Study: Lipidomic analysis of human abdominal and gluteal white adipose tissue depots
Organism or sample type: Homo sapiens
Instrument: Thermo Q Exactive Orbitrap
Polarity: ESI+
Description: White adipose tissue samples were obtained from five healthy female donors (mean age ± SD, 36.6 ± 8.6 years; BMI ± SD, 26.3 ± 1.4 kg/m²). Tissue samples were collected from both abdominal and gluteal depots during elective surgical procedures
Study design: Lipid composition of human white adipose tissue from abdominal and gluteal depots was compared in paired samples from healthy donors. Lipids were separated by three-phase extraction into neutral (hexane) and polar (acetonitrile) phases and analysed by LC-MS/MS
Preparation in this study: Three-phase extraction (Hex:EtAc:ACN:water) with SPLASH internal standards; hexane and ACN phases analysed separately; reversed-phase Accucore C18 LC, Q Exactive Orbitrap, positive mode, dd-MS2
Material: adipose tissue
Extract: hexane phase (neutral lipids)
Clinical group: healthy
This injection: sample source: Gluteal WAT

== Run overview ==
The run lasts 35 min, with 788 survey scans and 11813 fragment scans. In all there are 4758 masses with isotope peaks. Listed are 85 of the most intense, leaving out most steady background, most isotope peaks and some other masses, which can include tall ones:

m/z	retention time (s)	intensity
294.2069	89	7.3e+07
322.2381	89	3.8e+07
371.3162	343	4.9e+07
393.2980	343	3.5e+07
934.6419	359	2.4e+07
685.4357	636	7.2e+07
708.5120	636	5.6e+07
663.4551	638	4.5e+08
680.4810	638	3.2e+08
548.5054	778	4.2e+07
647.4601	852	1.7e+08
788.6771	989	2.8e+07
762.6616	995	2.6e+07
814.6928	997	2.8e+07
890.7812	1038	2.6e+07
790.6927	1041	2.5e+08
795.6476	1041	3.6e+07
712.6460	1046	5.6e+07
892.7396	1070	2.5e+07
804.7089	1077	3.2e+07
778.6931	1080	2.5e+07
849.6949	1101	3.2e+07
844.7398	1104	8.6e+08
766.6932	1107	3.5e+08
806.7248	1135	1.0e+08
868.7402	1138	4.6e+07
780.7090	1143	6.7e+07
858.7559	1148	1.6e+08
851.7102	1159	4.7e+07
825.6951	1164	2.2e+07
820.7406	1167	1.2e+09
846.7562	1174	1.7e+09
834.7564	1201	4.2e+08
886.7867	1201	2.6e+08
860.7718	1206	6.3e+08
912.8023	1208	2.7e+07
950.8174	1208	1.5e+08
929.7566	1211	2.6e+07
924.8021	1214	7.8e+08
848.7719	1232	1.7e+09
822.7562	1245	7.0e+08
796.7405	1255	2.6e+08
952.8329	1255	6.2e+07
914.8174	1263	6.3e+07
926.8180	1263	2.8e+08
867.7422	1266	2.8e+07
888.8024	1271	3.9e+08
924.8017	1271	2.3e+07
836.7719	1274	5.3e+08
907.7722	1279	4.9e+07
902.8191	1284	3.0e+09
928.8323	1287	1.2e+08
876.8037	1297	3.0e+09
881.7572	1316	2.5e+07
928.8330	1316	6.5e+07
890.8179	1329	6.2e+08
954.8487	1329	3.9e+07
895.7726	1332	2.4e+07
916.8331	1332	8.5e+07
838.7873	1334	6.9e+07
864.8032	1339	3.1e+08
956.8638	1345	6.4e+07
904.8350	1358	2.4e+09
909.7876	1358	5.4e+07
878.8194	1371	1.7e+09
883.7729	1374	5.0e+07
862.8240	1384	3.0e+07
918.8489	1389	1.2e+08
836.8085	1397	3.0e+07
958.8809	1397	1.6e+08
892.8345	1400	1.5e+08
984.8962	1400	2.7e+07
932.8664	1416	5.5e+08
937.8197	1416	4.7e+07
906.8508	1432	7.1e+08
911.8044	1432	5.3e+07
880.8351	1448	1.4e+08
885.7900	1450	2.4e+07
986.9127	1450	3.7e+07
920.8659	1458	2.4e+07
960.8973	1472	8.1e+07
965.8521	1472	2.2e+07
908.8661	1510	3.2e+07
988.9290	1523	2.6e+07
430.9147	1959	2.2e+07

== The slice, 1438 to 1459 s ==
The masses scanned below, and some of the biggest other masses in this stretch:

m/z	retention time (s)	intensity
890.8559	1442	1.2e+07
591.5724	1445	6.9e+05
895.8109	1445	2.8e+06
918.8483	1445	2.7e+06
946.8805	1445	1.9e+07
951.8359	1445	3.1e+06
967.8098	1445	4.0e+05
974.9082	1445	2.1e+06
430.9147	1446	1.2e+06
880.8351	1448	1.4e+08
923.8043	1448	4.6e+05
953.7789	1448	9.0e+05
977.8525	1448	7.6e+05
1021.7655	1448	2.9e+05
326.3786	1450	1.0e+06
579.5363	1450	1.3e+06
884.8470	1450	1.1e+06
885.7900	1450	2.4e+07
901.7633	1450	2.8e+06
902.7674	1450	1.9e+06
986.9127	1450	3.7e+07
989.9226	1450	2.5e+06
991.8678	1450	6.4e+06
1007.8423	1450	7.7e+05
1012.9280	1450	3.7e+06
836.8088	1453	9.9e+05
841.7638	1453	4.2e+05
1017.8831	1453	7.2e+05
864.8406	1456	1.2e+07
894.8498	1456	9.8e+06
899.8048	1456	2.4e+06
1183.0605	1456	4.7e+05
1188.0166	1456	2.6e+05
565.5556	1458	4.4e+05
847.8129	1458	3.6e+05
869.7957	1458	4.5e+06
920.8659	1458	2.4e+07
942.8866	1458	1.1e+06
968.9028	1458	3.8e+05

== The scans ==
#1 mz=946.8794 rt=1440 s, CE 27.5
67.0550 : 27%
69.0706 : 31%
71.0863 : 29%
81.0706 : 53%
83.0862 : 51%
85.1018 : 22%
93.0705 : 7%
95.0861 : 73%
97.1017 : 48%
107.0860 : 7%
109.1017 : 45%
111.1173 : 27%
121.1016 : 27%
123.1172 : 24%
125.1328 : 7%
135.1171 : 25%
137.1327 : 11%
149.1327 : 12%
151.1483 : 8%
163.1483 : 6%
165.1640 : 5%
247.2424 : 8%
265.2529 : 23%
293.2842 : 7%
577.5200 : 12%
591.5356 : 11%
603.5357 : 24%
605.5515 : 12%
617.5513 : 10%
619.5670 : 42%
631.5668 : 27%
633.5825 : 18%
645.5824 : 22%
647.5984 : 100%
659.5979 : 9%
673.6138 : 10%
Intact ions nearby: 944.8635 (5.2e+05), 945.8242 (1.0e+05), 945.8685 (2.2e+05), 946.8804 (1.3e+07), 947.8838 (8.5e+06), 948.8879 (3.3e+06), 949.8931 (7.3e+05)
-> Level 3: TG 57:2 | C60H112O6 | [M+NH4]+.
Peak formulas, by exact mass:
- 673.6138 = C44H81O4+
- 647.5984 = C42H79O4+
- 633.5825 = C41H77O4+
- 631.5668 = C41H75O4+
- 619.5670 = C40H75O4+
- 617.5513 = C40H73O4+
- 605.5515 = C39H73O4+
- 603.5357 = C39H71O4+
- 591.5356 = C38H71O4+
- 577.5200 = C37H69O4+
- 265.2529 = C18H33O+
- 247.2424 = C18H31+
- 165.1640 = C12H21+
- 163.1483 = C12H19+
- 151.1483 = C11H19+
- 137.1327 = C10H17+
- 125.1328 = C9H17+
- 111.1173 = C8H15+
- 109.1017 = C8H13+
- 107.0860 = C8H11+
- 97.1017 = C7H13+
- 95.0861 = C7H11+
- 93.0705 = C7H9+
- 85.1018 = C6H13+
- 83.0862 = C6H11+
- 81.0706 = C6H9+
- 71.0863 = C5H11+
- 69.0706 = C5H9+
- 67.0550 = C5H7+

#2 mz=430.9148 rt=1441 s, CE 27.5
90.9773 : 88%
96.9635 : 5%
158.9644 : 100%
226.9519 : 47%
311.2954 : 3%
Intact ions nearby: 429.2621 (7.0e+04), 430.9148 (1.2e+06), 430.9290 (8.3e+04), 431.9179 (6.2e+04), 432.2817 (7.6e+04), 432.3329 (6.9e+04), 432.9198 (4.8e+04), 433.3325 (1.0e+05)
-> Reads as salt cluster ion. Estimated probability 0.84.

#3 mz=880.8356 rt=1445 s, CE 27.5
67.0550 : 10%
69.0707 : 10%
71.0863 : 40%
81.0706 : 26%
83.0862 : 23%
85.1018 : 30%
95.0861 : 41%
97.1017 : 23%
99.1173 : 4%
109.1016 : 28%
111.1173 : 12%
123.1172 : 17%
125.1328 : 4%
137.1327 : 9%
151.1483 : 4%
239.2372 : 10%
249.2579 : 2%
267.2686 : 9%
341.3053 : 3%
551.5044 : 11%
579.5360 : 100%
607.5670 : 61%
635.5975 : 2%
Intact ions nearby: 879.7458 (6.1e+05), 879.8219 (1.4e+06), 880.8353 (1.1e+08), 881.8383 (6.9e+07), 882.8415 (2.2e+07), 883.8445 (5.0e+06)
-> Level 3: TG 52:0 | C55H106O6 | [M+NH4]+. Only the total of carbons and double bonds is known.
Peak formulas, by exact mass:
- 607.5670 = C39H75O4+
- 579.5360 = C37H71O4+
- 551.5044 = C35H67O4+
- 239.2372 = C16H31O+
- 137.1327 = C10H17+
- 125.1328 = C9H17+
- 111.1173 = C8H15+
- 109.1016 = C8H13+
- 99.1173 = C7H15+
- 97.1017 = C7H13+
- 95.0861 = C7H11+
- 85.1018 = C6H13+
- 83.0862 = C6H11+
- 81.0706 = C6H9+
- 71.0863 = C5H11+
- 69.0707 = C5H9+
- 67.0550 = C5H7+

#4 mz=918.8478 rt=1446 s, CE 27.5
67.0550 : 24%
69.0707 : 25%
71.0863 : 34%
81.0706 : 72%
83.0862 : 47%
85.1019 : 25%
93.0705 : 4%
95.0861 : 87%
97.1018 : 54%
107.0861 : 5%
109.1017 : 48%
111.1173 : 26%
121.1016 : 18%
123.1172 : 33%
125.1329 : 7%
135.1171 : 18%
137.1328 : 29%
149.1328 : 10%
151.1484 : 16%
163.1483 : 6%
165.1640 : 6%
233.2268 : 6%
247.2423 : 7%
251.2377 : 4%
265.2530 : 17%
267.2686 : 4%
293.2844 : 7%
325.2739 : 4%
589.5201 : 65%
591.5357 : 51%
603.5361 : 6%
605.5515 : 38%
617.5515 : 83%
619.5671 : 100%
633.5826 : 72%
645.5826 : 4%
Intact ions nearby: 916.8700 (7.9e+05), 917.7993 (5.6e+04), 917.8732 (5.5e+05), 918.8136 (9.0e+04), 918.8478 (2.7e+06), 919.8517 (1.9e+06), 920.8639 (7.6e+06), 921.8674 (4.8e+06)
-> Level 3: TG 55:2 | C58H108O6 | [M+NH4]+.
Peak formulas, by exact mass:
- 645.5826 = C42H77O4+
- 633.5826 = C41H77O4+
- 619.5671 = C40H75O4+
- 617.5515 = C40H73O4+
- 605.5515 = C39H73O4+
- 603.5361 = C39H71O4+
- 591.5357 = C38H71O4+
- 589.5201 = C38H69O4+
- 293.2844 = C20H37O+
- 267.2686 = C18H35O+
- 265.2530 = C18H33O+
- 247.2423 = C18H31+
- 233.2268 = C17H29+
- 165.1640 = C12H21+
- 163.1483 = C12H19+
- 151.1484 = C11H19+
- 137.1328 = C10H17+
- 125.1329 = C9H17+
- 111.1173 = C8H15+
- 109.1017 = C8H13+
- 107.0861 = C8H11+
- 97.1018 = C7H13+
- 95.0861 = C7H11+
- 85.1019 = C6H13+
- 83.0862 = C6H11+
- 81.0706 = C6H9+
- 71.0863 = C5H11+
- 69.0707 = C5H9+
- 67.0550 = C5H7+

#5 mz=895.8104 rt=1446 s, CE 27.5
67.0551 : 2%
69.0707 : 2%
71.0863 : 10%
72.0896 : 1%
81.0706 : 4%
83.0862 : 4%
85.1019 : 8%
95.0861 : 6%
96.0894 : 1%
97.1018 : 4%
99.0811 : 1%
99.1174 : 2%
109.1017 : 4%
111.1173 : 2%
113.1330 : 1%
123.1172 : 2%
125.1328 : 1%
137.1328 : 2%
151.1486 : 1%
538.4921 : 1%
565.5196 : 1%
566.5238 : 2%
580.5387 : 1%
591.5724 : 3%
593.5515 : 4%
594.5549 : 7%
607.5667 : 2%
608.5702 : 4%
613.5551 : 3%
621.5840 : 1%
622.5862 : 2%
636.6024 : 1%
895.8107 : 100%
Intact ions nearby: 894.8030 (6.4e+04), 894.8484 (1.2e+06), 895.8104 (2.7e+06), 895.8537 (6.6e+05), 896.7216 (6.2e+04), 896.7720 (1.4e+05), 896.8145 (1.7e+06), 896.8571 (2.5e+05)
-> Ion formula probably C57H108NaO5+.
Peak formulas, by exact mass:
- 895.8107 = C57H108NaO5+ precursor
- 613.5551 = C39H74NaO3+
- 607.5667 = C37H76NaO4+
- 565.5196 = C34H70NaO4+
- 151.1486 = C11H19+
- 137.1328 = C10H17+
- 125.1328 = C9H17+
- 113.1330 = C8H17+
- 111.1173 = C8H15+
- 109.1017 = C8H13+
- 99.1174 = C7H15+
- 99.0811 = C6H11O+
- 97.1018 = C7H13+
- 95.0861 = C7H11+
- 85.1019 = C6H13+
- 83.0862 = C6H11+
- 81.0706 = C6H9+
- 71.0863 = C5H11+
- 69.0707 = C5H9+
- 67.0551 = C5H7+

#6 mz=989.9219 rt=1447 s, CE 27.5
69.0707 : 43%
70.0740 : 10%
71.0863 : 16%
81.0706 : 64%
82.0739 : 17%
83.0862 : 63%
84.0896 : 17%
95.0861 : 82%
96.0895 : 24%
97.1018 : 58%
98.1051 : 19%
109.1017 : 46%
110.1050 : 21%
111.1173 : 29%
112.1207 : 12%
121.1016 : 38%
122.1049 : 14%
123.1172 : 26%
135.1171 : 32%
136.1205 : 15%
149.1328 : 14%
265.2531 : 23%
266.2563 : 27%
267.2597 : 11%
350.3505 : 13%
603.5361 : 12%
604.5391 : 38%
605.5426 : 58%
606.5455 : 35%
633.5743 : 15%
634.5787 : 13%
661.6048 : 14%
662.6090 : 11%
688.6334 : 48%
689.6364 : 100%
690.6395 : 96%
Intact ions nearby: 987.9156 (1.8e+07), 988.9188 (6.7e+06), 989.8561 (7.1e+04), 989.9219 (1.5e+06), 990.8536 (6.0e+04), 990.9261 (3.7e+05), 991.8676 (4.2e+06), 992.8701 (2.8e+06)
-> Ion formula C62H121N2O6+; adduct and structure open. Another ion of the same compound would help confirm this. Estimated probability 0.97.
Peak formulas, by exact mass:
- 689.6364 = C44H83NO4+•
- 662.6090 = C42H80NO4+
- 661.6048 = C42H79NO4+•
- 634.5787 = C40H76NO4+
- 633.5743 = C40H75NO4+•
- 605.5426 = C38H71NO4+•
- 603.5361 = C39H71O4+
- 265.2531 = C18H33O+
- 111.1173 = C8H15+
- 109.1017 = C8H13+
- 97.1018 = C7H13+
- 95.0861 = C7H11+
- 83.0862 = C6H11+
- 81.0706 = C6H9+
- 71.0863 = C5H11+
- 69.0707 = C5H9+

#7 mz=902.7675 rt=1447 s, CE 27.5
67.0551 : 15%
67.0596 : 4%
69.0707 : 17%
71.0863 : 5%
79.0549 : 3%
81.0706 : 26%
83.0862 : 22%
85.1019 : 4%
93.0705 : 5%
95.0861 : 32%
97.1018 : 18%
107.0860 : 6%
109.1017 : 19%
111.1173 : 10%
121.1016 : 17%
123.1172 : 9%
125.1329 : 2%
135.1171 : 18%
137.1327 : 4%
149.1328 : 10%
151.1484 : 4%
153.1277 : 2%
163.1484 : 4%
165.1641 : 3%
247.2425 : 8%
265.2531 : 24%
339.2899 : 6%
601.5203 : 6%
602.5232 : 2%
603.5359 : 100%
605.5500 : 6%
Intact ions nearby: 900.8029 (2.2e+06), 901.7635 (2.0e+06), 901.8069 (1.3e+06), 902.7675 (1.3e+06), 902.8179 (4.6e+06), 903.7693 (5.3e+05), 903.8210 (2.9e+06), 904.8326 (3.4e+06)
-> Small ions: 111.1173 C8H15+, 109.1017 C8H13+, 107.0860 C8H11+, 97.1018 C7H13+, 95.0861 C7H11+, 83.0862 C6H11+, 81.0706 C6H9+, 71.0863 C5H11+, 69.0707 C5H9+, 67.0551 C5H7+. The spectrum may be mixed.

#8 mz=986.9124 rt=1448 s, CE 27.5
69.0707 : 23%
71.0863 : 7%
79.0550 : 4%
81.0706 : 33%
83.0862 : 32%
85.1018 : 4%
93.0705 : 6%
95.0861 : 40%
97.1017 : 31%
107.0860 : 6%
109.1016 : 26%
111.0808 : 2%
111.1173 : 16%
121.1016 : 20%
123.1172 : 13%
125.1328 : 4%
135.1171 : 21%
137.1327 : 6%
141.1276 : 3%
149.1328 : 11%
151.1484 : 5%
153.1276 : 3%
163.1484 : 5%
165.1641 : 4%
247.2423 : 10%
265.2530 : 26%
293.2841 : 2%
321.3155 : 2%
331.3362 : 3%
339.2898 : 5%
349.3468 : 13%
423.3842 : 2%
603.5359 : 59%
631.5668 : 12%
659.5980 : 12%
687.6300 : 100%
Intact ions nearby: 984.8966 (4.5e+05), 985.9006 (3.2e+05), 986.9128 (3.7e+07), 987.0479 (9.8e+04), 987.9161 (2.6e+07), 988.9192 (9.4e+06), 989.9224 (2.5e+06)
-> triacylglycerol; TG 60:3; C63H116O6; [M+NH4]+.
Peak formulas, by exact mass:
- 687.6300 = C45H83O4+
- 631.5668 = C41H75O4+
- 603.5359 = C39H71O4+
- 339.2898 = C21H39O3+
- 265.2530 = C18H33O+
- 247.2423 = C18H31+
- 165.1641 = C12H21+
- 163.1484 = C12H19+
- 151.1484 = C11H19+
- 137.1327 = C10H17+
- 125.1328 = C9H17+
- 111.1173 = C8H15+
- 109.1016 = C8H13+
- 107.0860 = C8H11+
- 97.1017 = C7H13+
- 95.0861 = C7H11+
- 93.0705 = C7H9+
- 85.1018 = C6H13+
- 83.0862 = C6H11+
- 81.0706 = C6H9+
- 71.0863 = C5H11+
- 69.0707 = C5H9+

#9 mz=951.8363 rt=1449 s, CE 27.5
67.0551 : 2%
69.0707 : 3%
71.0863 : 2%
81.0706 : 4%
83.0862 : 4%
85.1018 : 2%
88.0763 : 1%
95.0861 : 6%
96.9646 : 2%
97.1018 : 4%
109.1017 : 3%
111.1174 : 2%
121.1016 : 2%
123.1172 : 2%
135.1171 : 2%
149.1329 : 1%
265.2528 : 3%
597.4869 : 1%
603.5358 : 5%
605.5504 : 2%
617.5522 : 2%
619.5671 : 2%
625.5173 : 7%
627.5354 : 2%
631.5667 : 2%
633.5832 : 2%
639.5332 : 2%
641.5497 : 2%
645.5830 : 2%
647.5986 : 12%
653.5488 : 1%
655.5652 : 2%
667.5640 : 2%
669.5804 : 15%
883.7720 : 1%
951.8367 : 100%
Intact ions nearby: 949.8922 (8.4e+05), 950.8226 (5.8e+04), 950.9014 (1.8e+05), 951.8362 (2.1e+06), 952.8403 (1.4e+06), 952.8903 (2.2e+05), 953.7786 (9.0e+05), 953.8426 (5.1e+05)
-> Appears at about the same time as scan 1, and together they fit one molecule, C60H112O6, as [M+NH4]+ there and [M+Na]+ here. That would make the ion C60H112NaO6+.
Peak formulas, by exact mass:
- 951.8367 = C60H112NaO6+ precursor
- 669.5804 = C42H78NaO4+
- 655.5652 = C41H76NaO4+
- 653.5488 = C41H74NaO4+
- 641.5497 = C40H74NaO4+
- 639.5332 = C40H72NaO4+
- 631.5667 = C39H76NaO4+
- 627.5354 = C39H72NaO4+
- 605.5504 = C37H74NaO4+
- 597.4869 = C37H66NaO4+
- 111.1174 = C8H15+
- 109.1017 = C8H13+
- 97.1018 = C7H13+
- 95.0861 = C7H11+
- 85.1018 = C6H13+
- 83.0862 = C6H11+
- 81.0706 = C6H9+
- 71.0863 = C5H11+
- 69.0707 = C5H9+
- 67.0551 = C5H7+

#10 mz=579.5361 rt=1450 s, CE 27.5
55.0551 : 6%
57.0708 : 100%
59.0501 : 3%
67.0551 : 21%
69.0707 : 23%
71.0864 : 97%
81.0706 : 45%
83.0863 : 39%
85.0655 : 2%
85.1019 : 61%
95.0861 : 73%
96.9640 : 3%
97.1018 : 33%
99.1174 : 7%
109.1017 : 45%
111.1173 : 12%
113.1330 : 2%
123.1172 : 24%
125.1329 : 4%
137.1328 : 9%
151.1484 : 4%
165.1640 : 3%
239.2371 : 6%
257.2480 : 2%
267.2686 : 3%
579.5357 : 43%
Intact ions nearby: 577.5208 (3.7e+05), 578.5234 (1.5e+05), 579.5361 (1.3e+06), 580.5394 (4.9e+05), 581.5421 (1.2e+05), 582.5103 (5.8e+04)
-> Elutes with scan 3, which has this ion among its fragments, so it may be a piece broken off in the ion source. Without that clue: Ion C37H71O4+, likely [M+H-H2O]+ of C37H72O5; structure open. Estimated probability 0.86. Likely class: Glycerolipids.
Peak formulas, by exact mass:
- 579.5357 = C37H71O4+ precursor
- 239.2371 = C16H31O+
- 137.1328 = C10H17+
- 111.1173 = C8H15+
- 109.1017 = C8H13+
- 99.1174 = C7H15+
- 97.1018 = C7H13+
- 95.0861 = C7H11+
- 85.1019 = C6H13+
- 83.0863 = C6H11+
- 81.0706 = C6H9+
- 71.0864 = C5H11+
- 69.0707 = C5H9+
- 67.0551 = C5H7+
- 57.0708 = C4H9+
- 55.0551 = C4H7+

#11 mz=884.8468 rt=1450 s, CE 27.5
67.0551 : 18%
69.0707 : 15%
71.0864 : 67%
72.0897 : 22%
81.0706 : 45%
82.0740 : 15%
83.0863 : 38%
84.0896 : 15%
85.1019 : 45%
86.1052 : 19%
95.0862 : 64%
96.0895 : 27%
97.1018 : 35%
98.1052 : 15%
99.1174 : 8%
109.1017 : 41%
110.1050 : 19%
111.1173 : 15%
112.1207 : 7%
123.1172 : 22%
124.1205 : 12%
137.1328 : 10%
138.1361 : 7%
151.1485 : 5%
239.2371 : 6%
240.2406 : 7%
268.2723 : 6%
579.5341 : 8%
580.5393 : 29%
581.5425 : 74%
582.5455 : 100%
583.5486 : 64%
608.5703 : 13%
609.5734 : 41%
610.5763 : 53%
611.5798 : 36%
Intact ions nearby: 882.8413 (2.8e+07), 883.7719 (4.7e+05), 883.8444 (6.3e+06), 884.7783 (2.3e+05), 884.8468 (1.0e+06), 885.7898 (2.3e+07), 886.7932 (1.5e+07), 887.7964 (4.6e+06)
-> Small ions: 151.1485 C11H19+, 137.1328 C10H17+, 111.1173 C8H15+, 109.1017 C8H13+, 99.1174 C7H15+, 97.1018 C7H13+, 95.0862 C7H11+, 85.1019 C6H13+, 83.0863 C6H11+, 81.0706 C6H9+, 71.0864 C5H11+, 69.0707 C5H9+, 67.0551 C5H7+.

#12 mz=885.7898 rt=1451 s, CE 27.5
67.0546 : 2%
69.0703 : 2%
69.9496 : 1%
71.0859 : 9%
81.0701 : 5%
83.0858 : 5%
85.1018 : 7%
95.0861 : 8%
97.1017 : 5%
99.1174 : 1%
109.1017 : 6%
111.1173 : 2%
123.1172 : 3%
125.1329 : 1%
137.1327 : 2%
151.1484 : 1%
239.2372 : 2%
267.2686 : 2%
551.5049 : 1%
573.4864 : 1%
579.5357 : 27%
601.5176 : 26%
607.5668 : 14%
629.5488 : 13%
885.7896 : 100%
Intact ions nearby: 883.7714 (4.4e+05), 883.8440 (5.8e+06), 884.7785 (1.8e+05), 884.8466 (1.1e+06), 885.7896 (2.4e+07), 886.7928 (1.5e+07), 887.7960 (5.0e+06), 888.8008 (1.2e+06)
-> Comes out with scan 3, and together they fit one molecule, C55H106O6, as [M+NH4]+ there and [M+Na]+ here. That would make the ion C55H106NaO6+.
Peak formulas, by exact mass:
- 885.7896 = C55H106NaO6+ precursor
- 629.5488 = C39H74NaO4+
- 601.5176 = C37H70NaO4+
- 573.4864 = C35H66NaO4+
- 267.2686 = C18H35O+
- 239.2372 = C16H31O+
- 137.1327 = C10H17+
- 111.1173 = C8H15+
- 109.1017 = C8H13+
- 97.1017 = C7H13+
- 95.0861 = C7H11+
- 85.1018 = C6H13+
- 83.0858 = C6H11+
- 81.0701 = C6H9+
- 71.0859 = C5H11+
- 69.0703 = C5H9+
- 67.0546 = C5H7+

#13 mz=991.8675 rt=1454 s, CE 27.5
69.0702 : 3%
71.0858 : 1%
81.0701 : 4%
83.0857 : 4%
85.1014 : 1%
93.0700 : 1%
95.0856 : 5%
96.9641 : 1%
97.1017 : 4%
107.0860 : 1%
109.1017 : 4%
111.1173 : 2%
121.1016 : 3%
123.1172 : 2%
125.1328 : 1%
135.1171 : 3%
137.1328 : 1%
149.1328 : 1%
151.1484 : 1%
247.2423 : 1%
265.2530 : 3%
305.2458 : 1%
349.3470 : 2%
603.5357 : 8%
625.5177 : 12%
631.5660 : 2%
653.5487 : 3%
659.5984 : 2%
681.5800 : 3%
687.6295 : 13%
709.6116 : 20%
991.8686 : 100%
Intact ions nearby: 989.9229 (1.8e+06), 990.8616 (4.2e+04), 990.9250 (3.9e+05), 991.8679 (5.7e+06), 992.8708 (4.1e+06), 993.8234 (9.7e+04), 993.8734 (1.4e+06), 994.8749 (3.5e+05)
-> Comes out with scan 8, and together they fit one molecule, C63H116O6, as [M+NH4]+ there and [M+Na]+ here. The ion is then C63H116NaO6+.
Peak formulas, by exact mass:
- 991.8686 = C63H116NaO6+ precursor
- 709.6116 = C45H82NaO4+
- 653.5487 = C41H74NaO4+
- 631.5660 = C39H76NaO4+
- 625.5177 = C39H70NaO4+
- 265.2530 = C18H33O+
- 247.2423 = C18H31+
- 111.1173 = C8H15+
- 109.1017 = C8H13+
- 107.0860 = C8H11+
- 97.1017 = C7H13+
- 95.0856 = C7H11+
- 83.0857 = C6H11+
- 81.0701 = C6H9+
- 69.0702 = C5H9+

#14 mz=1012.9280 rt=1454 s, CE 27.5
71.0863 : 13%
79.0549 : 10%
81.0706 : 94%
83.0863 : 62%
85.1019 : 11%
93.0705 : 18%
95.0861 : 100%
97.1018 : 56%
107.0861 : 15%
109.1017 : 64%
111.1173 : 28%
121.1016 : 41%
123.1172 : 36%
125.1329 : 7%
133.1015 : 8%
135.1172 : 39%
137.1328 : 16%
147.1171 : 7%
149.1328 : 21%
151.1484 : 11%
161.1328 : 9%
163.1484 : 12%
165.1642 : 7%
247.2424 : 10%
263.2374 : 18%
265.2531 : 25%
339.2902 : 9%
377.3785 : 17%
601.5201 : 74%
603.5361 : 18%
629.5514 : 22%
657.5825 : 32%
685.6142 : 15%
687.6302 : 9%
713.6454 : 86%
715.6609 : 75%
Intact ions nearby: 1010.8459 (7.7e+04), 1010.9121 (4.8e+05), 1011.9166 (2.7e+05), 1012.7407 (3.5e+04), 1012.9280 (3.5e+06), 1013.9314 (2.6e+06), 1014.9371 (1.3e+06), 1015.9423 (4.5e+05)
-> Lipid: TG 62:4 (C65H118O6, [M+NH4]+).
Peak formulas, by exact mass:
- 715.6609 = C47H87O4+
- 713.6454 = C47H85O4+
- 687.6302 = C45H83O4+
- 685.6142 = C45H81O4+
- 657.5825 = C43H77O4+
- 629.5514 = C41H73O4+
- 603.5361 = C39H71O4+
- 601.5201 = C39H69O4+
- 377.3785 = C26H49O+
- 339.2902 = C21H39O3+
- 265.2531 = C18H33O+
- 263.2374 = C18H31O+
- 247.2424 = C18H31+
- 165.1642 = C12H21+
- 163.1484 = C12H19+
- 161.1328 = C12H17+
- 151.1484 = C11H19+
- 147.1171 = C11H15+
- 137.1328 = C10H17+
- 133.1015 = C10H13+
- 125.1329 = C9H17+
- 111.1173 = C8H15+
- 109.1017 = C8H13+
- 107.0861 = C8H11+
- 97.1018 = C7H13+
- 95.0861 = C7H11+
- 93.0705 = C7H9+
- 85.1019 = C6H13+
- 83.0863 = C6H11+
- 81.0706 = C6H9+
- 79.0549 = C6H7+
- 71.0863 = C5H11+

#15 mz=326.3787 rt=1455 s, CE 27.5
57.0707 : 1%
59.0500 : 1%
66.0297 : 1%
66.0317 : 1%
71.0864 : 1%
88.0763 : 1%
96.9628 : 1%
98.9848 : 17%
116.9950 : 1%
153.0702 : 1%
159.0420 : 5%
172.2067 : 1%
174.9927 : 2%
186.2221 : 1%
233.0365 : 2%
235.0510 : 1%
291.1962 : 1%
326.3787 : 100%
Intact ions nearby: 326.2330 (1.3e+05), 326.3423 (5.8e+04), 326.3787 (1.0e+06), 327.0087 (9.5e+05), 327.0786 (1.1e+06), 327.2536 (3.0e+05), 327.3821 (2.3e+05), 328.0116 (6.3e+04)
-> Ion formula probably C22H48N+.

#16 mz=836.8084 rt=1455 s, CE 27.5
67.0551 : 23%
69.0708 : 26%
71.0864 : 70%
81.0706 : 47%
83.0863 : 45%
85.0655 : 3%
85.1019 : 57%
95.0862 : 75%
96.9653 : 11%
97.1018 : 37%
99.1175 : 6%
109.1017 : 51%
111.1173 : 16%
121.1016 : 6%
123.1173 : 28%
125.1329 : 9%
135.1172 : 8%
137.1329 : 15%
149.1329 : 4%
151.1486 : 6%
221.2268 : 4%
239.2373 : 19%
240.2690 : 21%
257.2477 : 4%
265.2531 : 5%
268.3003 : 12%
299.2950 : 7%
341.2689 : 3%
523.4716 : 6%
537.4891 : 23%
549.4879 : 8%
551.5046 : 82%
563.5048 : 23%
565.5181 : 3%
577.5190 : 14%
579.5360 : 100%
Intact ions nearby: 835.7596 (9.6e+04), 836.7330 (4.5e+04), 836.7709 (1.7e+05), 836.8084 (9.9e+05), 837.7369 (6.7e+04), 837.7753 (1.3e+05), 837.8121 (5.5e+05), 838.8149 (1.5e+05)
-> Ion formula probably C53H106NO5+. Estimated probability 0.80.
Peak formulas, by exact mass:
- 579.5360 = C37H71O4+
- 551.5046 = C35H67O4+
- 537.4891 = C34H65O4+
- 299.2950 = C19H39O2+
- 268.3003 = C18H38N+
- 265.2531 = C18H33O+
- 240.2690 = C16H34N+
- 239.2373 = C16H31O+
- 151.1486 = C11H19+
- 137.1329 = C10H17+
- 125.1329 = C9H17+
- 111.1173 = C8H15+
- 109.1017 = C8H13+
- 99.1175 = C7H15+
- 97.1018 = C7H13+
- 95.0862 = C7H11+
- 85.1019 = C6H13+
- 83.0863 = C6H11+
- 81.0706 = C6H9+
- 71.0864 = C5H11+
- 69.0708 = C5H9+
- 67.0551 = C5H7+

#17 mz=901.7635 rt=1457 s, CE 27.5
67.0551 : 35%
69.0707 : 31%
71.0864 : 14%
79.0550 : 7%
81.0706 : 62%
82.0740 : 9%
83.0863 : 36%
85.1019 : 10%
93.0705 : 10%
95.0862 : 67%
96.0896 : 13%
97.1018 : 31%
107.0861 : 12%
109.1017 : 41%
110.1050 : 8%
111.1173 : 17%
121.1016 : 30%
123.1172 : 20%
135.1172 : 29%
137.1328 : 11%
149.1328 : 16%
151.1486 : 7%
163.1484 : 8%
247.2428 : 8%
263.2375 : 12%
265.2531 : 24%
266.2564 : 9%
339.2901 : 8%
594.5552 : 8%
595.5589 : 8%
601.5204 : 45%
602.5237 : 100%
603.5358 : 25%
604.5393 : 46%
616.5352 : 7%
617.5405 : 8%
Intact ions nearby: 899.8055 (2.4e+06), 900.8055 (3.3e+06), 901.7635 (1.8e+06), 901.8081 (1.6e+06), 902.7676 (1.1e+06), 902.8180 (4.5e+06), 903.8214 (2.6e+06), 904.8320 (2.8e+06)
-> Appears at about the same time as scan 3, and the two masses fit one molecule, C55H106O6, as [M+NH4]+ there and [M+K]+ here. The ion is then C55H106KO6+.
Peak formulas, by exact mass:
- 603.5358 = C39H71O4+
- 595.5589 = C40H76K+
- 339.2901 = C21H39O3+
- 265.2531 = C18H33O+
- 263.2375 = C18H31O+
- 247.2428 = C18H31+
- 163.1484 = C12H19+
- 151.1486 = C11H19+
- 137.1328 = C10H17+
- 111.1173 = C8H15+
- 109.1017 = C8H13+
- 107.0861 = C8H11+
- 97.1018 = C7H13+
- 95.0862 = C7H11+
- 93.0705 = C7H9+
- 85.1019 = C6H13+
- 83.0863 = C6H11+
- 81.0706 = C6H9+
- 79.0550 = C6H7+
- 71.0864 = C5H11+
- 69.0707 = C5H9+
- 67.0551 = C5H7+

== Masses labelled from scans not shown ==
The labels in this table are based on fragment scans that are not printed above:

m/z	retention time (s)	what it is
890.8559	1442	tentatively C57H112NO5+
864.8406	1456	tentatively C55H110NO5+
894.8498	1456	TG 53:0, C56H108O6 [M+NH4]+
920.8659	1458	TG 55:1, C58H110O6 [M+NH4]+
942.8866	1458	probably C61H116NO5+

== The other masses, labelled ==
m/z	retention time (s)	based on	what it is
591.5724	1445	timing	probably an in-source fragment of the molecule that gives 895.8109 (tentatively C57H108NaO5+)
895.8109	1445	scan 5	tentatively C57H108NaO5+
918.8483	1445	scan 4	TG 55:2, C58H108O6 [M+NH4]+
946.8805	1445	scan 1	TG 57:2, C60H112O6 [M+NH4]+
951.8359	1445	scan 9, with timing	probably [M+Na]+ of the molecule that gives 946.8805 (TG 57:2)
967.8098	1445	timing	probably [M+K]+ of the molecule that gives 946.8805 (TG 57:2)
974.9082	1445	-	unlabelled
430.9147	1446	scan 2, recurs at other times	probably a salt cluster ion (perhaps background, or a peak's tail)
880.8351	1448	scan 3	TG 52:0, C55H106O6 [M+NH4]+
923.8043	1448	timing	probably [M+Na]+ of the molecule that gives 918.8483 (TG 55:2)
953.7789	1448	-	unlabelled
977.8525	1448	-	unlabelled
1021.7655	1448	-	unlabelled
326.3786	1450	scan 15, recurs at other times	tentatively C22H48N+ (perhaps background, or a peak's tail)
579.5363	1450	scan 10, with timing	C37H71O4+, probably an in-source fragment of the molecule that gives 880.8351 (TG 52:0)
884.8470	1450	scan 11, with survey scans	probably an isotope peak of 880.8351
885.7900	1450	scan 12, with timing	probably [M+Na]+ of the molecule that gives 880.8351 (TG 52:0)
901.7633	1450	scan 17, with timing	probably [M+K]+ of the molecule that gives 880.8351 (TG 52:0)
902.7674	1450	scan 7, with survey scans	probably an isotope peak of 901.7633
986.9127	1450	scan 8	TG 60:3, C63H116O6 [M+NH4]+
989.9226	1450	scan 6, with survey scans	probably an isotope peak of 986.9127, and not the ion that its scan alone suggests
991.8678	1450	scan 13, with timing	probably [M+Na]+ of the molecule that gives 986.9127 (TG 60:3)
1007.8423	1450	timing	probably [M+K]+ of the molecule that gives 986.9127 (TG 60:3)
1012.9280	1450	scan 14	TG 62:4, C65H118O6 [M+NH4]+
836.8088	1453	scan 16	tentatively C53H106NO5+
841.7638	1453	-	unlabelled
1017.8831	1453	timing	probably [M+Na]+ of the molecule that gives 1012.9280 (TG 62:4)
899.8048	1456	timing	probably [M+Na]+ of the molecule that gives 894.8498 (TG 53:0)
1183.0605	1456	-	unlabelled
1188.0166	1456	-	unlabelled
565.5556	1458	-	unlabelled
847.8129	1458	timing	probably [M+H]+ of the molecule that gives 864.8406 (tentatively C55H106O5)
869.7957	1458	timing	probably [M+Na]+ of the molecule that gives 864.8406 (tentatively C55H106O5)
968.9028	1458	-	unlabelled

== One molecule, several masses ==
- At 1445 s, 3 masses probably come from one molecule, TG 57:2 (C60H112O6): 946.8805 [M+NH4]+, 951.8359 [M+Na]+ and 967.8098 [M+K]+.
- At 1445 s, 2 masses probably come from one molecule, TG 55:2 (C58H108O6): 918.8483 [M+NH4]+ and 923.8043 [M+Na]+.
- At 1448 s, 4 masses probably come from one molecule, TG 52:0 (C55H106O6): 880.8351 [M+NH4]+, 885.7900 [M+Na]+, 901.7633 [M+K]+ and 579.5363 fragment.
- At 1450 s, 3 masses probably come from one molecule, TG 60:3 (C63H116O6): 986.9127 [M+NH4]+, 991.8678 [M+Na]+ and 1007.8423 [M+K]+.
- At 1450 s, 2 masses probably come from one molecule, TG 62:4 (C65H118O6): 1012.9280 [M+NH4]+ and 1017.8831 [M+Na]+.
- At 1456 s, 2 masses probably come from one molecule, TG 53:0 (C56H108O6): 894.8498 [M+NH4]+ and 899.8048 [M+Na]+.
- At 1456 s, 3 masses probably come from one molecule, C55H106O5: 864.8406 [M+NH4]+, 847.8129 [M+H]+ and 869.7957 [M+Na]+.